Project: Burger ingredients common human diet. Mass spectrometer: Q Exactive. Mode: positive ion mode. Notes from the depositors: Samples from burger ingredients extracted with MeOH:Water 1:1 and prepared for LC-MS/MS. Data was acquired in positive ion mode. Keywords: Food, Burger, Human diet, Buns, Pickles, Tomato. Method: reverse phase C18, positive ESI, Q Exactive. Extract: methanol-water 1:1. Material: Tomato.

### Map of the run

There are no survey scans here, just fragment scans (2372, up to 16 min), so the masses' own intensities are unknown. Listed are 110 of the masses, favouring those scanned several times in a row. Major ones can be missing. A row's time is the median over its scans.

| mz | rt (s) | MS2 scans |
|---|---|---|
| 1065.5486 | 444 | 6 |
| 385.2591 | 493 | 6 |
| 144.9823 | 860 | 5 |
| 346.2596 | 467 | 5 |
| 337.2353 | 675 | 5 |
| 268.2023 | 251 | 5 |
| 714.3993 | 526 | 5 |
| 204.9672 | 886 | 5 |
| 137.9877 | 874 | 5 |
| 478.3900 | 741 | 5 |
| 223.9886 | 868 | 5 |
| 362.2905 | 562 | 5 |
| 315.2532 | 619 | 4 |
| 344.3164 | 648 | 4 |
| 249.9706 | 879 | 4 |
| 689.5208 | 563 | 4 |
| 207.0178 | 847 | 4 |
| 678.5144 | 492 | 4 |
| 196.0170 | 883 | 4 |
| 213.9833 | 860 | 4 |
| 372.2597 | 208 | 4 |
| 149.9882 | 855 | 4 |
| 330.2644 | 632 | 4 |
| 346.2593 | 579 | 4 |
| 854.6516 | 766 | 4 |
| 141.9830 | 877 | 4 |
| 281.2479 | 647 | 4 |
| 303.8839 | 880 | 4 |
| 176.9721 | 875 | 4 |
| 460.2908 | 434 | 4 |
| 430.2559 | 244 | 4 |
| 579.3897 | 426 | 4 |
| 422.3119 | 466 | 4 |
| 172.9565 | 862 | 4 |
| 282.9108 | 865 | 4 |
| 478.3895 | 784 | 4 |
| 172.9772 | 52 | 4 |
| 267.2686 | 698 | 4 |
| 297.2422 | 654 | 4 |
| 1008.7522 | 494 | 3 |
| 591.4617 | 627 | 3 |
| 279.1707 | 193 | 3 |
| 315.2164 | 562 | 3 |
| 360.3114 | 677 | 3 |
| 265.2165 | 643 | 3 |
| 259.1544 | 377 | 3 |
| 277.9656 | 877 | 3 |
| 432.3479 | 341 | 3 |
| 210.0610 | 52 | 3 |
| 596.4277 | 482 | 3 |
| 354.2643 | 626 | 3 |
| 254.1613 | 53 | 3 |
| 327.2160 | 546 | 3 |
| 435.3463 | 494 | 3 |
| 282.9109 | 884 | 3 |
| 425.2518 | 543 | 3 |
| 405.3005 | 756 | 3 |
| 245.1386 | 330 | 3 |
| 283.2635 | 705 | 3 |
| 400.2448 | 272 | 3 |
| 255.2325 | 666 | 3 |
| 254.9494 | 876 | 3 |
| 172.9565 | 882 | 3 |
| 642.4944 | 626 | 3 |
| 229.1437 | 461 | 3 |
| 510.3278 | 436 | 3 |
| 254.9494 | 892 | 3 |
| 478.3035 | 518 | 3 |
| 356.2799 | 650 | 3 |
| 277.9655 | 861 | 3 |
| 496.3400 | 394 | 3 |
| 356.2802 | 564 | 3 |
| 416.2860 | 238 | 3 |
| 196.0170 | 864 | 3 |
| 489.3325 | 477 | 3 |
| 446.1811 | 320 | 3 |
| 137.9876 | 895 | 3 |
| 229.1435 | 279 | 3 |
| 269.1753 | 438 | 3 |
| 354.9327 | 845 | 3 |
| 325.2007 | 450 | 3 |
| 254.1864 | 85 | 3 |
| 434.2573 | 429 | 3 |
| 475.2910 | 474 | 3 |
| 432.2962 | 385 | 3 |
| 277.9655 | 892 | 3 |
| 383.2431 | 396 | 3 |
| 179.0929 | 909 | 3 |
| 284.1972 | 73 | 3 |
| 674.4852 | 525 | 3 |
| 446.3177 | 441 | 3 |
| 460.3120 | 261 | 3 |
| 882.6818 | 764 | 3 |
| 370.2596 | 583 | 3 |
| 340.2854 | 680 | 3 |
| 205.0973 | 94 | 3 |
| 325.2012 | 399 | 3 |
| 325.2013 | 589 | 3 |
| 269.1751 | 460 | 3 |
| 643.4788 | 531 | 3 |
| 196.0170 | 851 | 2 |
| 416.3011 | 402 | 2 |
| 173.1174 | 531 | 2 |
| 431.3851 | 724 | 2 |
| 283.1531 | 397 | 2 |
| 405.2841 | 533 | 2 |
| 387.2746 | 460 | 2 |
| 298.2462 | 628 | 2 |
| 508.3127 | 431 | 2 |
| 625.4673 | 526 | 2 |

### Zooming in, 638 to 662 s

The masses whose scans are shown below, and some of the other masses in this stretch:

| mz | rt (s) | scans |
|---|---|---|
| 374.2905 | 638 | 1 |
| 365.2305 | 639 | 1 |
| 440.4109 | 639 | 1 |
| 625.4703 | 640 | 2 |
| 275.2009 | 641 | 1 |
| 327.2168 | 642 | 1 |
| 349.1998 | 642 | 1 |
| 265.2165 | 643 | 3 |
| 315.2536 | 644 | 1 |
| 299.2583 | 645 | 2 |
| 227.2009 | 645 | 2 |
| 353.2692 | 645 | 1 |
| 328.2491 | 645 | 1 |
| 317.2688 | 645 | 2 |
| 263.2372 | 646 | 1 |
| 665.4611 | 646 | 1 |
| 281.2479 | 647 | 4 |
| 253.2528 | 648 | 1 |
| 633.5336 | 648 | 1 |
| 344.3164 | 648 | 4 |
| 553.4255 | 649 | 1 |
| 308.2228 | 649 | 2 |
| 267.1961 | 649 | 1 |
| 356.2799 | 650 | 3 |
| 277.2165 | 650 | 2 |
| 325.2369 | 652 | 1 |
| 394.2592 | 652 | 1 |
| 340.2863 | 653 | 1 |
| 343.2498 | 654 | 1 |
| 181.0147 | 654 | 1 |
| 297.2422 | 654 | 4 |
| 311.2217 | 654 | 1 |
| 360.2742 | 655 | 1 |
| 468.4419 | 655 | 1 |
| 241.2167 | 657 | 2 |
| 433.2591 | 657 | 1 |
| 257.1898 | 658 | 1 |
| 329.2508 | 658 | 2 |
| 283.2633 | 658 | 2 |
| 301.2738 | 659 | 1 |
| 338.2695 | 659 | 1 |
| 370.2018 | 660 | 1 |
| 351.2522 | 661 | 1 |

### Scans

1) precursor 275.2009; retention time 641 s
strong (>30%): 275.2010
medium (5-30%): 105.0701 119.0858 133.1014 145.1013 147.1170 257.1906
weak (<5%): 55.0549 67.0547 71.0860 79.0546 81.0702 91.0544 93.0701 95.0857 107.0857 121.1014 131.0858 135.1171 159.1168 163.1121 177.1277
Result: Ion formula C18H27O2+; adduct and structure open. Confidence 1.00. Class: Fatty Acyls.
Fragment ions:
275.2010 C18H27O2+ (precursor)
257.1906 C18H25O+ loss of H2O
177.1277 C12H17O+ loss of C6H10O
163.1121 C11H15O+ loss of C7H12O
159.1168 C12H15+ loss of C6H12O2
147.1170 C11H15+ loss of C7H12O2
145.1013 C11H13+ loss of C7H14O2
135.1171 C10H15+ loss of C8H12O2
133.1014 C10H13+ loss of C8H14O2
131.0858 C10H11+ loss of C8H16O2
119.0858 C9H11+ loss of C9H16O2
107.0857 C8H11+ loss of C10H16O2
105.0701 C8H9+ loss of C10H18O2
95.0857 C7H11+ loss of C11H16O2
93.0701 C7H9+ loss of C11H18O2
91.0544 C7H7+ loss of C11H20O2
81.0702 C6H9+ loss of C12H18O2
79.0546 C6H7+ loss of C12H20O2
71.0860 C5H11+
67.0547 C5H7+
55.0549 C4H7+

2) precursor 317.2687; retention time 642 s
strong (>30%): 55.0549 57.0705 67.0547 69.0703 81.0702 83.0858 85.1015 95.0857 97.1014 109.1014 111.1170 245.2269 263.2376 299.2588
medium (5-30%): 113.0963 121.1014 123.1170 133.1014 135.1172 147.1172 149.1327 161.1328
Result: Level 3: related to the [M+CH3OH+H]+ ion of Nephromopsic acid, CCCCCCCCCCCCCC1OC(=O)C(C)C1C(=O)O, with -C2H2O (-42.0106 Da). Ion C18H37O4+, neutral C17H32O3. The scaffold is a hypothesis.
Fragment ions:
299.2588 C18H35O3+ loss of H2O
263.2376 C18H31O+ loss of 3 H2O
245.2269 C18H29+
161.1328 C12H17+
149.1327 C11H17+
147.1172 C11H15+
135.1172 C10H15+
133.1014 C10H13+
123.1170 C9H15+
111.1170 C8H15+
109.1014 C8H13+
97.1014 C7H13+
95.0857 C7H11+
83.0858 C6H11+
81.0702 C6H9+
69.0703 C5H9+
67.0547 C5H7+
57.0705 C4H9+
55.0549 C4H7+

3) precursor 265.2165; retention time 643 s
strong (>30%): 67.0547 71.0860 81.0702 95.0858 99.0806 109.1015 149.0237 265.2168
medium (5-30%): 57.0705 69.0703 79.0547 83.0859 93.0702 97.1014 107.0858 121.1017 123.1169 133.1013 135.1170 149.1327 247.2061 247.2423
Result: Ion formula C17H29O2+; adduct and structure open. Confidence 1.00. Class: Fatty Acyls.
Fragment ions:
265.2168 C17H29O2+ (precursor)
247.2061 C17H27O+ loss of H2O
149.1327 C11H17+ loss of C6H12O2
135.1170 C10H15+ loss of C7H14O2
133.1013 C10H13+ loss of C7H16O2
123.1169 C9H15+ loss of C8H14O2
109.1015 C8H13+ loss of C9H16O2
107.0858 C8H11+ loss of C9H18O2
99.0806 C6H11O+ loss of C11H18O
97.1014 C7H13+ loss of C10H16O2
95.0858 C7H11+ loss of C10H18O2
93.0702 C7H9+ loss of C10H20O2
83.0859 C6H11+ loss of C11H18O2
81.0702 C6H9+ loss of C11H20O2
79.0547 C6H7+ loss of C11H22O2
71.0860 C5H11+ loss of C12H18O2
69.0703 C5H9+ loss of C12H20O2
67.0547 C5H7+ loss of C12H22O2
57.0705 C4H9+

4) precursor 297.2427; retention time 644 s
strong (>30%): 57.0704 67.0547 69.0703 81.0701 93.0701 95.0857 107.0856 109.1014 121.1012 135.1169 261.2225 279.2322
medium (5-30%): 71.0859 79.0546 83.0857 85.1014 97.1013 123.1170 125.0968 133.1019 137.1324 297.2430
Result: Ion formula C18H33O3+; adduct and structure open. Confidence 1.00.
Fragment ions:
297.2430 C18H33O3+ (precursor)
279.2322 C18H31O2+ loss of H2O
261.2225 C18H29O+ loss of 2 H2O
137.1324 C10H17+ loss of C8H16O3
135.1169 C10H15+ loss of C8H18O3
133.1019 C10H13+
125.0968 C8H13O+ loss of C10H20O2
123.1170 C9H15+ loss of C9H18O3
109.1014 C8H13+ loss of C10H20O3
107.0856 C8H11+ loss of C10H22O3
97.1013 C7H13+
95.0857 C7H11+
93.0701 C7H9+
85.1014 C6H13+
83.0857 C6H11+
81.0701 C6H9+
79.0546 C6H7+
71.0859 C5H11+
69.0703 C5H9+
67.0547 C5H7+
57.0704 C4H9+

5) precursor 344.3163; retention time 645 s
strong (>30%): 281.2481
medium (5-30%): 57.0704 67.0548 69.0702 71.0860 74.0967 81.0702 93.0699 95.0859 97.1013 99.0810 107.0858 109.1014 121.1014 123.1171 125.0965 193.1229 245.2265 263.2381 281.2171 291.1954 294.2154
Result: Likely formula C20H38O3 ([M+NH4]+, ion C20H42NO3+). Confidence 0.93. Class: Fatty Acyls.
Fragment ions:
281.2481 C18H33O2+
263.2381 C18H31O+
245.2265 C18H29+
125.0965 C8H13O+
123.1171 C9H15+
109.1014 C8H13+
107.0858 C8H11+
99.0810 C6H11O+
97.1013 C7H13+
95.0859 C7H11+
93.0699 C7H9+
81.0702 C6H9+
71.0860 C5H11+
69.0702 C5H9+
67.0548 C5H7+
57.0704 C4H9+

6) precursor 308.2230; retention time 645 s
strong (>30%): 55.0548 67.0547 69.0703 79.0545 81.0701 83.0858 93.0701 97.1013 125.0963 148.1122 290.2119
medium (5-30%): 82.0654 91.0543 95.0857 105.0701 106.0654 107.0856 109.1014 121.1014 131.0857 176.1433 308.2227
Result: Ion formula C18H30NO3+; adduct and structure open. Confidence 1.00.
Fragment ions:
308.2227 C18H30NO3+ (precursor)
290.2119 C18H28NO2+ loss of H2O
176.1433 C12H18N+ loss of C6H12O3
148.1122 C10H14N+ loss of C8H16O3
131.0857 C10H11+ loss of C8H19NO3
125.0963 C8H13O+ loss of C10H17NO2
109.1014 C8H13+ loss of C10H17NO3
107.0856 C8H11+
106.0654 C7H8N+
105.0701 C8H9+
97.1013 C7H13+
95.0857 C7H11+
93.0701 C7H9+
91.0543 C7H7+
83.0858 C6H11+
82.0654 C5H8N+
81.0701 C6H9+
79.0545 C6H7+
69.0703 C5H9+
67.0547 C5H7+
55.0548 C4H7+

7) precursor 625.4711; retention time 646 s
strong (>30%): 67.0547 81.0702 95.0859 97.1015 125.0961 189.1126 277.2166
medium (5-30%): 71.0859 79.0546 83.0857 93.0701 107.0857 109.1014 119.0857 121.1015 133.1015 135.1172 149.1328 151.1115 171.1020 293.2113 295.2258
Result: Ion formula C36H65O8+; adduct and structure open. Confidence 0.96.
Fragment ions:
293.2113 C18H29O3+
277.2166 C18H29O2+
189.1126 C9H17O4+
171.1020 C9H15O3+
151.1115 C10H15O+
149.1328 C11H17+
135.1172 C10H15+
133.1015 C10H13+
125.0961 C8H13O+
119.0857 C9H11+
109.1014 C8H13+
107.0857 C8H11+
97.1015 C7H13+
95.0859 C7H11+
93.0701 C7H9+
83.0857 C6H11+
81.0702 C6H9+
79.0546 C6H7+
71.0859 C5H11+
67.0547 C5H7+

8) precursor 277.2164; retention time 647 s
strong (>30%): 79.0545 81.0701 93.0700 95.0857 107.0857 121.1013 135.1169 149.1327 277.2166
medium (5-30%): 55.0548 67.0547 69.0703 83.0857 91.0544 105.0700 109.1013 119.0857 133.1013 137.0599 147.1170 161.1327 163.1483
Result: Ion formula C18H29O2+; adduct and structure open. Confidence 1.00.
Fragment ions:
277.2166 C18H29O2+ (precursor)
163.1483 C12H19+ loss of C6H10O2
161.1327 C12H17+ loss of C6H12O2
149.1327 C11H17+ loss of C7H12O2
147.1170 C11H15+ loss of C7H14O2
137.0599 C8H9O2+ loss of C10H20
135.1169 C10H15+ loss of C8H14O2
133.1013 C10H13+ loss of C8H16O2
119.0857 C9H11+ loss of C9H18O2
109.1013 C8H13+ loss of C10H16O2
107.0857 C8H11+ loss of C10H18O2
105.0700 C8H9+ loss of C10H20O2
95.0857 C7H11+ loss of C11H18O2
93.0700 C7H9+ loss of C11H20O2
91.0544 C7H7+ loss of C11H22O2
83.0857 C6H11+ loss of C12H18O2
81.0701 C6H9+ loss of C12H20O2
79.0545 C6H7+ loss of C12H22O2
69.0703 C5H9+
67.0547 C5H7+
55.0548 C4H7+

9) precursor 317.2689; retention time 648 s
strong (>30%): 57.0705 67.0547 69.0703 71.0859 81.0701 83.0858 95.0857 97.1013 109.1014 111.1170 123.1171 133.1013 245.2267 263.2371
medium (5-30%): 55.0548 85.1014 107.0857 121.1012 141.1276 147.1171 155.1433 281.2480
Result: Level 3: C18H36O4 | [M+H]+ | 9,10-Dihydroxystearic acid or isomer | CCCCCCCCC(O)C(O)CCCCCCCC(=O)O Branching and double-bond position are not determined by this spectrum.
Fragment ions:
263.2371 C18H31O+ loss of 3 H2O
109.1014 C8H13+
97.1013 C7H13+
95.0857 C7H11+
83.0858 C6H11+
81.0701 C6H9+
71.0859 C5H11+
69.0703 C5H9+
67.0547 C5H7+
57.0705 C4H9+
55.0548 C4H7+

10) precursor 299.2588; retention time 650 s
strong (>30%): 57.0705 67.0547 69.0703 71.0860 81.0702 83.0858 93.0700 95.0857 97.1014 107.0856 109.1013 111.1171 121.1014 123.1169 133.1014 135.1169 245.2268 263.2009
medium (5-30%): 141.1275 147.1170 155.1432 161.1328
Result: Comes out with scan 9, and together they fit one molecule, C18H36O4, as [M+H]+ there and [M+H-H2O]+ here. The ion is then C18H35O3+.
Fragment ions:
245.2268 C18H29+ loss of 3 H2O
161.1328 C12H17+
155.1432 C10H19O+ loss of C8H16O2
147.1170 C11H15+
141.1275 C9H17O+ loss of C9H18O2
135.1169 C10H15+
133.1014 C10H13+
123.1169 C9H15+ loss of C9H20O3
111.1171 C8H15+ loss of C10H20O3
109.1013 C8H13+ loss of C10H22O3
107.0856 C8H11+
97.1014 C7H13+
95.0857 C7H11+
93.0700 C7H9+
83.0858 C6H11+
81.0702 C6H9+
71.0860 C5H11+
69.0703 C5H9+
67.0547 C5H7+
57.0705 C4H9+

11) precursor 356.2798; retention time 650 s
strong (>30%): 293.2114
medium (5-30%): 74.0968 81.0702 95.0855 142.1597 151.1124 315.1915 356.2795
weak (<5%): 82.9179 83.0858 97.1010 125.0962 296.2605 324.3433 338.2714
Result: Ion formula C20H38NO4+; adduct and structure open. Confidence 0.94.
Fragment ions:
356.2795 C20H38NO4+ (precursor)
293.2114 C18H29O3+
151.1124 C10H15O+
142.1597 C9H20N+
125.0962 C8H13O+
97.1010 C7H13+
95.0855 C7H11+
81.0702 C6H9+
74.0968 C4H12N+

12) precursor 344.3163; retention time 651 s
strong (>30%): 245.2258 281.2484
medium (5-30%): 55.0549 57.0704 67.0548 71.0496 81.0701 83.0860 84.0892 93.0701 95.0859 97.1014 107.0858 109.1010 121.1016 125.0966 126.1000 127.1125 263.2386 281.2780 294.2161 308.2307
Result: Likely formula C20H38O3 ([M+NH4]+, ion C20H42NO3+). Confidence 0.90. Class: Fatty Acyls.
Fragment ions:
281.2484 C18H33O2+
245.2258 C18H29+
127.1125 C8H15O+
125.0966 C8H13O+
109.1010 C8H13+
107.0858 C8H11+
97.1014 C7H13+
95.0859 C7H11+
93.0701 C7H9+
83.0860 C6H11+
81.0701 C6H9+
71.0496 C4H7O+
67.0548 C5H7+
57.0704 C4H9+
55.0549 C4H7+

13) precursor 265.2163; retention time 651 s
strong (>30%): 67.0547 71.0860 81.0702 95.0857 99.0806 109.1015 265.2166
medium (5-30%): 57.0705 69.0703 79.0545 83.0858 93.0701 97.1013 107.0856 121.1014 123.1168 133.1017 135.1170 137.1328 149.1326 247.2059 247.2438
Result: Ion formula C17H29O2+; adduct and structure open. Confidence 1.00. Class: Fatty Acyls.
Fragment ions:
265.2166 C17H29O2+ (precursor)
247.2059 C17H27O+ loss of H2O
149.1326 C11H17+ loss of C6H12O2
137.1328 C10H17+ loss of C7H12O2
135.1170 C10H15+ loss of C7H14O2
133.1017 C10H13+ loss of C7H16O2
123.1168 C9H15+ loss of C8H14O2
109.1015 C8H13+ loss of C9H16O2
107.0856 C8H11+ loss of C9H18O2
99.0806 C6H11O+ loss of C11H18O
97.1013 C7H13+ loss of C10H16O2
95.0857 C7H11+ loss of C10H18O2
93.0701 C7H9+ loss of C10H20O2
83.0858 C6H11+ loss of C11H18O2
81.0702 C6H9+ loss of C11H20O2
79.0545 C6H7+ loss of C11H22O2
71.0860 C5H11+ loss of C12H18O2
69.0703 C5H9+ loss of C12H20O2
67.0547 C5H7+ loss of C12H22O2
57.0705 C4H9+

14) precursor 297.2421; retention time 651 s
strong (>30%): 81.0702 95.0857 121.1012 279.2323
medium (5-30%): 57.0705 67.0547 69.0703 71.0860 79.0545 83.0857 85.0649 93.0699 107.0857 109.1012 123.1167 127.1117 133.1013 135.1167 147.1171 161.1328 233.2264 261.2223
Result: Ion formula C18H33O3+; adduct and structure open. Confidence 1.00.
Fragment ions:
279.2323 C18H31O2+ loss of H2O
261.2223 C18H29O+ loss of 2 H2O
233.2264 C17H29+ loss of CH2O2 + H2O
161.1328 C12H17+
147.1171 C11H15+
135.1167 C10H15+ loss of C8H18O3
133.1013 C10H13+
127.1117 C8H15O+ loss of C10H18O2
123.1167 C9H15+ loss of C9H18O3
109.1012 C8H13+ loss of C10H20O3
107.0857 C8H11+ loss of C10H22O3
95.0857 C7H11+
93.0699 C7H9+
85.0649 C5H9O+
83.0857 C6H11+
81.0702 C6H9+
79.0545 C6H7+
71.0860 C5H11+
69.0703 C5H9+
67.0547 C5H7+
57.0705 C4H9+

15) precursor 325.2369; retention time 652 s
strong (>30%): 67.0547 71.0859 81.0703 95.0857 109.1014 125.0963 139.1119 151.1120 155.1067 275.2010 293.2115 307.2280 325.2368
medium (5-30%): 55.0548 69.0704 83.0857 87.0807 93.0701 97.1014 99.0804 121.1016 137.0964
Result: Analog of FA 18:3;O; mass difference +30.0106, +CH2O. Formula C19H32O4, [M+H]+. The formula is firmer than the structure.
Fragment ions:
325.2368 C19H33O4+ (precursor)
307.2280 C19H31O3+ loss of H2O
155.1067 C9H15O2+ loss of C10H18O2
151.1120 C10H15O+ loss of C9H18O3
139.1119 C9H15O+ loss of C10H18O3
137.0964 C9H13O+ loss of C10H20O3
125.0963 C8H13O+
109.1014 C8H13+
99.0804 C6H11O+
97.1014 C7H13+
95.0857 C7H11+
93.0701 C7H9+
87.0807 C5H11O+
83.0857 C6H11+
81.0703 C6H9+
71.0859 C5H11+
69.0704 C5H9+
67.0547 C5H7+
55.0548 C4H7+

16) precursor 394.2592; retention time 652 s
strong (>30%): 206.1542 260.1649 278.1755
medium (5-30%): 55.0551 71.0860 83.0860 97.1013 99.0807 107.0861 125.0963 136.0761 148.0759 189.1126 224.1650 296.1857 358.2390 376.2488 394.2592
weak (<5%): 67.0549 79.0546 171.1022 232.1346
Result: Ion formula C22H36NO5+; adduct and structure open. Confidence 0.99.
Fragment ions:
394.2592 C22H36NO5+ (precursor)
376.2488 C22H34NO4+ loss of H2O
358.2390 C22H32NO3+ loss of 2 H2O
296.1857 C16H26NO4+ loss of C6H10O
278.1755 C16H24NO3+ loss of C6H12O2
260.1649 C16H22NO2+ loss of C6H14O3
224.1650 C13H22NO2+ loss of C9H14O3
206.1542 C13H20NO+ loss of C9H16O4
189.1126 C9H17O4+
171.1022 C9H15O3+
148.0759 C9H10NO+
136.0761 C8H10NO+
125.0963 C8H13O+
107.0861 C8H11+
99.0807 C6H11O+
97.1013 C7H13+
83.0860 C6H11+
71.0860 C5H11+
55.0551 C4H7+

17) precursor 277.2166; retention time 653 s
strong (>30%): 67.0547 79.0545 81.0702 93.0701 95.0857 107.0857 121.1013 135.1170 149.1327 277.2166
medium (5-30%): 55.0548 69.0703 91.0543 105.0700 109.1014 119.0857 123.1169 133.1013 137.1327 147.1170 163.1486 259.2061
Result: Ion formula C18H29O2+; adduct and structure open. Confidence 1.00.
Fragment ions:
277.2166 C18H29O2+ (precursor)
259.2061 C18H27O+ loss of H2O
163.1486 C12H19+ loss of C6H10O2
149.1327 C11H17+ loss of C7H12O2
147.1170 C11H15+ loss of C7H14O2
137.1327 C10H17+ loss of C8H12O2
135.1170 C10H15+ loss of C8H14O2
133.1013 C10H13+ loss of C8H16O2
123.1169 C9H15+ loss of C9H14O2
119.0857 C9H11+ loss of C9H18O2
109.1014 C8H13+ loss of C10H16O2
107.0857 C8H11+ loss of C10H18O2
105.0700 C8H9+ loss of C10H20O2
95.0857 C7H11+ loss of C11H18O2
93.0701 C7H9+ loss of C11H20O2
91.0543 C7H7+ loss of C11H22O2
81.0702 C6H9+ loss of C12H20O2
79.0545 C6H7+ loss of C12H22O2
69.0703 C5H9+
67.0547 C5H7+
55.0548 C4H7+

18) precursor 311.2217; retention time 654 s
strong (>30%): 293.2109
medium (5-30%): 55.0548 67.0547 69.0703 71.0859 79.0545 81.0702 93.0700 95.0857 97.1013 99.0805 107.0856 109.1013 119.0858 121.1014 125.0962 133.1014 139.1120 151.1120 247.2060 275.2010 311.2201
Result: Ion formula C18H31O4+; adduct and structure open. Confidence 1.00.
Fragment ions:
311.2201 C18H31O4+ (precursor)
293.2109 C18H29O3+ loss of H2O
275.2010 C18H27O2+ loss of 2 H2O
247.2060 C17H27O+ loss of CH2O2 + H2O
151.1120 C10H15O+ loss of C8H16O3
139.1120 C9H15O+ loss of C9H16O3
133.1014 C10H13+ loss of C8H18O4
125.0962 C8H13O+ loss of C10H18O3
119.0858 C9H11+ loss of C9H20O4
109.1013 C8H13+
107.0856 C8H11+
99.0805 C6H11O+
97.1013 C7H13+
95.0857 C7H11+
93.0700 C7H9+
81.0702 C6H9+
79.0545 C6H7+
71.0859 C5H11+
69.0703 C5H9+
67.0547 C5H7+
55.0548 C4H7+

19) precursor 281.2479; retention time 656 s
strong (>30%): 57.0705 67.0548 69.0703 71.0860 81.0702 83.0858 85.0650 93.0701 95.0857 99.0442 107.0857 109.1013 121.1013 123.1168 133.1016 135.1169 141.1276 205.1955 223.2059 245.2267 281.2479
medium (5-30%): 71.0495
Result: Appears at about the same time as scan 9, and together they fit one molecule, C18H36O4, as [M+H]+ there and [M+H-2H2O]+ here. The ion is then C18H33O2+.
Fragment ions:
281.2479 C18H33O2+ (precursor)
245.2267 C18H29+ loss of 2 H2O
223.2059 C15H27O+ loss of C3H6O
205.1955 C15H25+ loss of C3H8O2
141.1276 C9H17O+ loss of C9H16O
135.1169 C10H15+ loss of C8H18O2
133.1016 C10H13+
123.1168 C9H15+ loss of C9H18O2
109.1013 C8H13+ loss of C10H20O2
107.0857 C8H11+ loss of C10H22O2
99.0442 C5H7O2+ loss of C13H26
95.0857 C7H11+ loss of C11H22O2
93.0701 C7H9+ loss of C11H24O2
85.0650 C5H9O+ loss of C13H24O
83.0858 C6H11+ loss of C12H22O2
81.0702 C6H9+
71.0860 C5H11+
71.0495 C4H7O+
69.0703 C5H9+
67.0548 C5H7+
57.0705 C4H9+

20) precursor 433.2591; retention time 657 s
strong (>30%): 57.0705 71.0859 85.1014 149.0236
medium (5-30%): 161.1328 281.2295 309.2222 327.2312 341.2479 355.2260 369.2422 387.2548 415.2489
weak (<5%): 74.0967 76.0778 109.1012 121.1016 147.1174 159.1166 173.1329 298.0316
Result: Level 4: C25H37O6+.
Fragment ions:
415.2489 C25H35O5+ loss of H2O
387.2548 C24H35O4+ loss of CH2O2
369.2422 C24H33O3+ loss of CH2O2 + H2O
355.2260 C23H31O3+ loss of C2H6O3
341.2479 C23H33O2+ loss of C2H4O4
327.2312 C22H31O2+ loss of C3H6O4
309.2222 C22H29O+ loss of C3H8O5
173.1329 C13H17+
161.1328 C12H17+
159.1166 C12H15+
149.0236 C8H5O3+
147.1174 C11H15+
109.1012 C8H13+
85.1014 C6H13+
71.0859 C5H11+
57.0705 C4H9+

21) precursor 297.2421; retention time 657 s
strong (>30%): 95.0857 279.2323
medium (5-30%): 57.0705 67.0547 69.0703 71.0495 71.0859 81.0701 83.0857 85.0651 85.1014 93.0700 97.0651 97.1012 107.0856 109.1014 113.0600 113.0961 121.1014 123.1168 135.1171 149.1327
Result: Ion formula C18H33O3+; adduct and structure open. Confidence 1.00.
Fragment ions:
279.2323 C18H31O2+ loss of H2O
149.1327 C11H17+ loss of C7H16O3
135.1171 C10H15+ loss of C8H18O3
123.1168 C9H15+ loss of C9H18O3
113.0961 C7H13O+ loss of C11H20O2
113.0600 C6H9O2+ loss of C12H24O
109.1014 C8H13+ loss of C10H20O3
107.0856 C8H11+ loss of C10H22O3
97.1012 C7H13+
97.0651 C6H9O+
95.0857 C7H11+
93.0700 C7H9+
85.1014 C6H13+
85.0651 C5H9O+
83.0857 C6H11+
81.0701 C6H9+
71.0859 C5H11+
71.0495 C4H7O+
69.0703 C5H9+
67.0547 C5H7+
57.0705 C4H9+

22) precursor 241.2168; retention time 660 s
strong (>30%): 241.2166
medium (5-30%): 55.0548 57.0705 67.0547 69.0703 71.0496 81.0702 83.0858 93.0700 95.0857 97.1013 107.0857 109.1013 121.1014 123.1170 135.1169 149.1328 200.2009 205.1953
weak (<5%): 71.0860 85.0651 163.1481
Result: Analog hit: FA 16:1 | [M+H]+ | delta -14.0157 | -CH2. Formula C15H28O2, [M+H]+. Probably one CH2 fewer (demethylated form or lower homolog); the site is not known.
Fragment ions:
241.2166 C15H29O2+ (precursor)
205.1953 C15H25+ loss of 2 H2O
163.1481 C12H19+
123.1170 C9H15+ loss of C6H14O2
109.1013 C8H13+ loss of C7H16O2
107.0857 C8H11+
97.1013 C7H13+ loss of C8H16O2
95.0857 C7H11+ loss of C8H18O2
93.0700 C7H9+
85.0651 C5H9O+ loss of C10H20O
83.0858 C6H11+ loss of C9H18O2
81.0702 C6H9+ loss of C9H20O2
71.0860 C5H11+ loss of C10H18O2
71.0496 C4H7O+ loss of C11H22O
69.0703 C5H9+ loss of C10H20O2
67.0547 C5H7+ loss of C10H22O2
57.0705 C4H9+ loss of C11H20O2
55.0548 C4H7+ loss of C11H22O2

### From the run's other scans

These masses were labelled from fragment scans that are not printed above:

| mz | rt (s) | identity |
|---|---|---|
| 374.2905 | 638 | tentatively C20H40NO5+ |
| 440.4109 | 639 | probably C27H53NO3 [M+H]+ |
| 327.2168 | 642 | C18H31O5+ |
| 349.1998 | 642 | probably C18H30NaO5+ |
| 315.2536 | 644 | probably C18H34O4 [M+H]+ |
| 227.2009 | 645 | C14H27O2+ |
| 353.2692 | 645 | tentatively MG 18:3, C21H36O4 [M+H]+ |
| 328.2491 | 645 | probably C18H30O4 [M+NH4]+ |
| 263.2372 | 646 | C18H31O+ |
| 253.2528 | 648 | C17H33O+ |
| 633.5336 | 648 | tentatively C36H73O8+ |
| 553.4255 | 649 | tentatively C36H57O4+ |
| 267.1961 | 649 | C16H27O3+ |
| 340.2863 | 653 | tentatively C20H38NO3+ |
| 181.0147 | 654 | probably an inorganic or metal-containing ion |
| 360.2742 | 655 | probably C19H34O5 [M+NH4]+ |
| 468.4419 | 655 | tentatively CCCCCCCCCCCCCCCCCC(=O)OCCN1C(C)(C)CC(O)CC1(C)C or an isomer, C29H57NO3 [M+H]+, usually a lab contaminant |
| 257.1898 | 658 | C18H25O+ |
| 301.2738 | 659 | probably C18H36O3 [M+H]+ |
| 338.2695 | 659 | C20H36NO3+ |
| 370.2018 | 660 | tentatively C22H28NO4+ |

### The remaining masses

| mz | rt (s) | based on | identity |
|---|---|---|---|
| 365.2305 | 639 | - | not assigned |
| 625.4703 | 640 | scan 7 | C36H65O8+ |
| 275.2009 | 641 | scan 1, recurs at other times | C18H27O2+ (perhaps background, or a peak's tail) |
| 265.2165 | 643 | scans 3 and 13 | C17H29O2+ |
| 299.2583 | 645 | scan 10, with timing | probably [M+H-H2O]+ of the molecule that gives 317.2688 (tentatively 9,10-Dihydroxystearic acid or an isomer) |
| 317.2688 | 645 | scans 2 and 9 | tentatively 9,10-Dihydroxystearic acid or an isomer, C18H36O4 [M+H]+ |
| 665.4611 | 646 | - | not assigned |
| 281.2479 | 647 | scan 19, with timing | probably [M+H-2H2O]+ of the molecule that gives 317.2688 (tentatively 9,10-Dihydroxystearic acid or an isomer) |
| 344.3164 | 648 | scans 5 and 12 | probably C20H38O3 [M+NH4]+ |
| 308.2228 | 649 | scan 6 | C18H30NO3+ |
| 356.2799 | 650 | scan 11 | C20H38NO4+ |
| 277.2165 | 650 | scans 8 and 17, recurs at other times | C18H29O2+ (perhaps background, or a peak's tail) |
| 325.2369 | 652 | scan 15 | probably C19H32O4 [M+H]+ |
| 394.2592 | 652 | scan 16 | C22H36NO5+ |
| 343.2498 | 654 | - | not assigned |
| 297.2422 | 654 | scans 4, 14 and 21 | C18H33O3+ |
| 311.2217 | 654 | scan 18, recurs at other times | C18H31O4+ (perhaps background, or a peak's tail) |
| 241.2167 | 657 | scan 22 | probably C15H28O2 [M+H]+ |
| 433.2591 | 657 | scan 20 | C25H37O6+ |
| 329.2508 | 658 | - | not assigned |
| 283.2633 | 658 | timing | probably [M+H-H2O]+ of the molecule that gives 301.2738 (C18H36O3) |
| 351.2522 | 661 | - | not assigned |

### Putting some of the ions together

- At 645 s, 3 masses probably come from one molecule, tentatively 9,10-Dihydroxystearic acid or an isomer (C18H36O4): 317.2688 [M+H]+, 299.2583 [M+H-H2O]+ and 281.2479 [M+H-2H2O]+.
- At 659 s, 2 masses probably come from one molecule, C18H36O3: 301.2738 [M+H]+ and 283.2633 [M+H-H2O]+.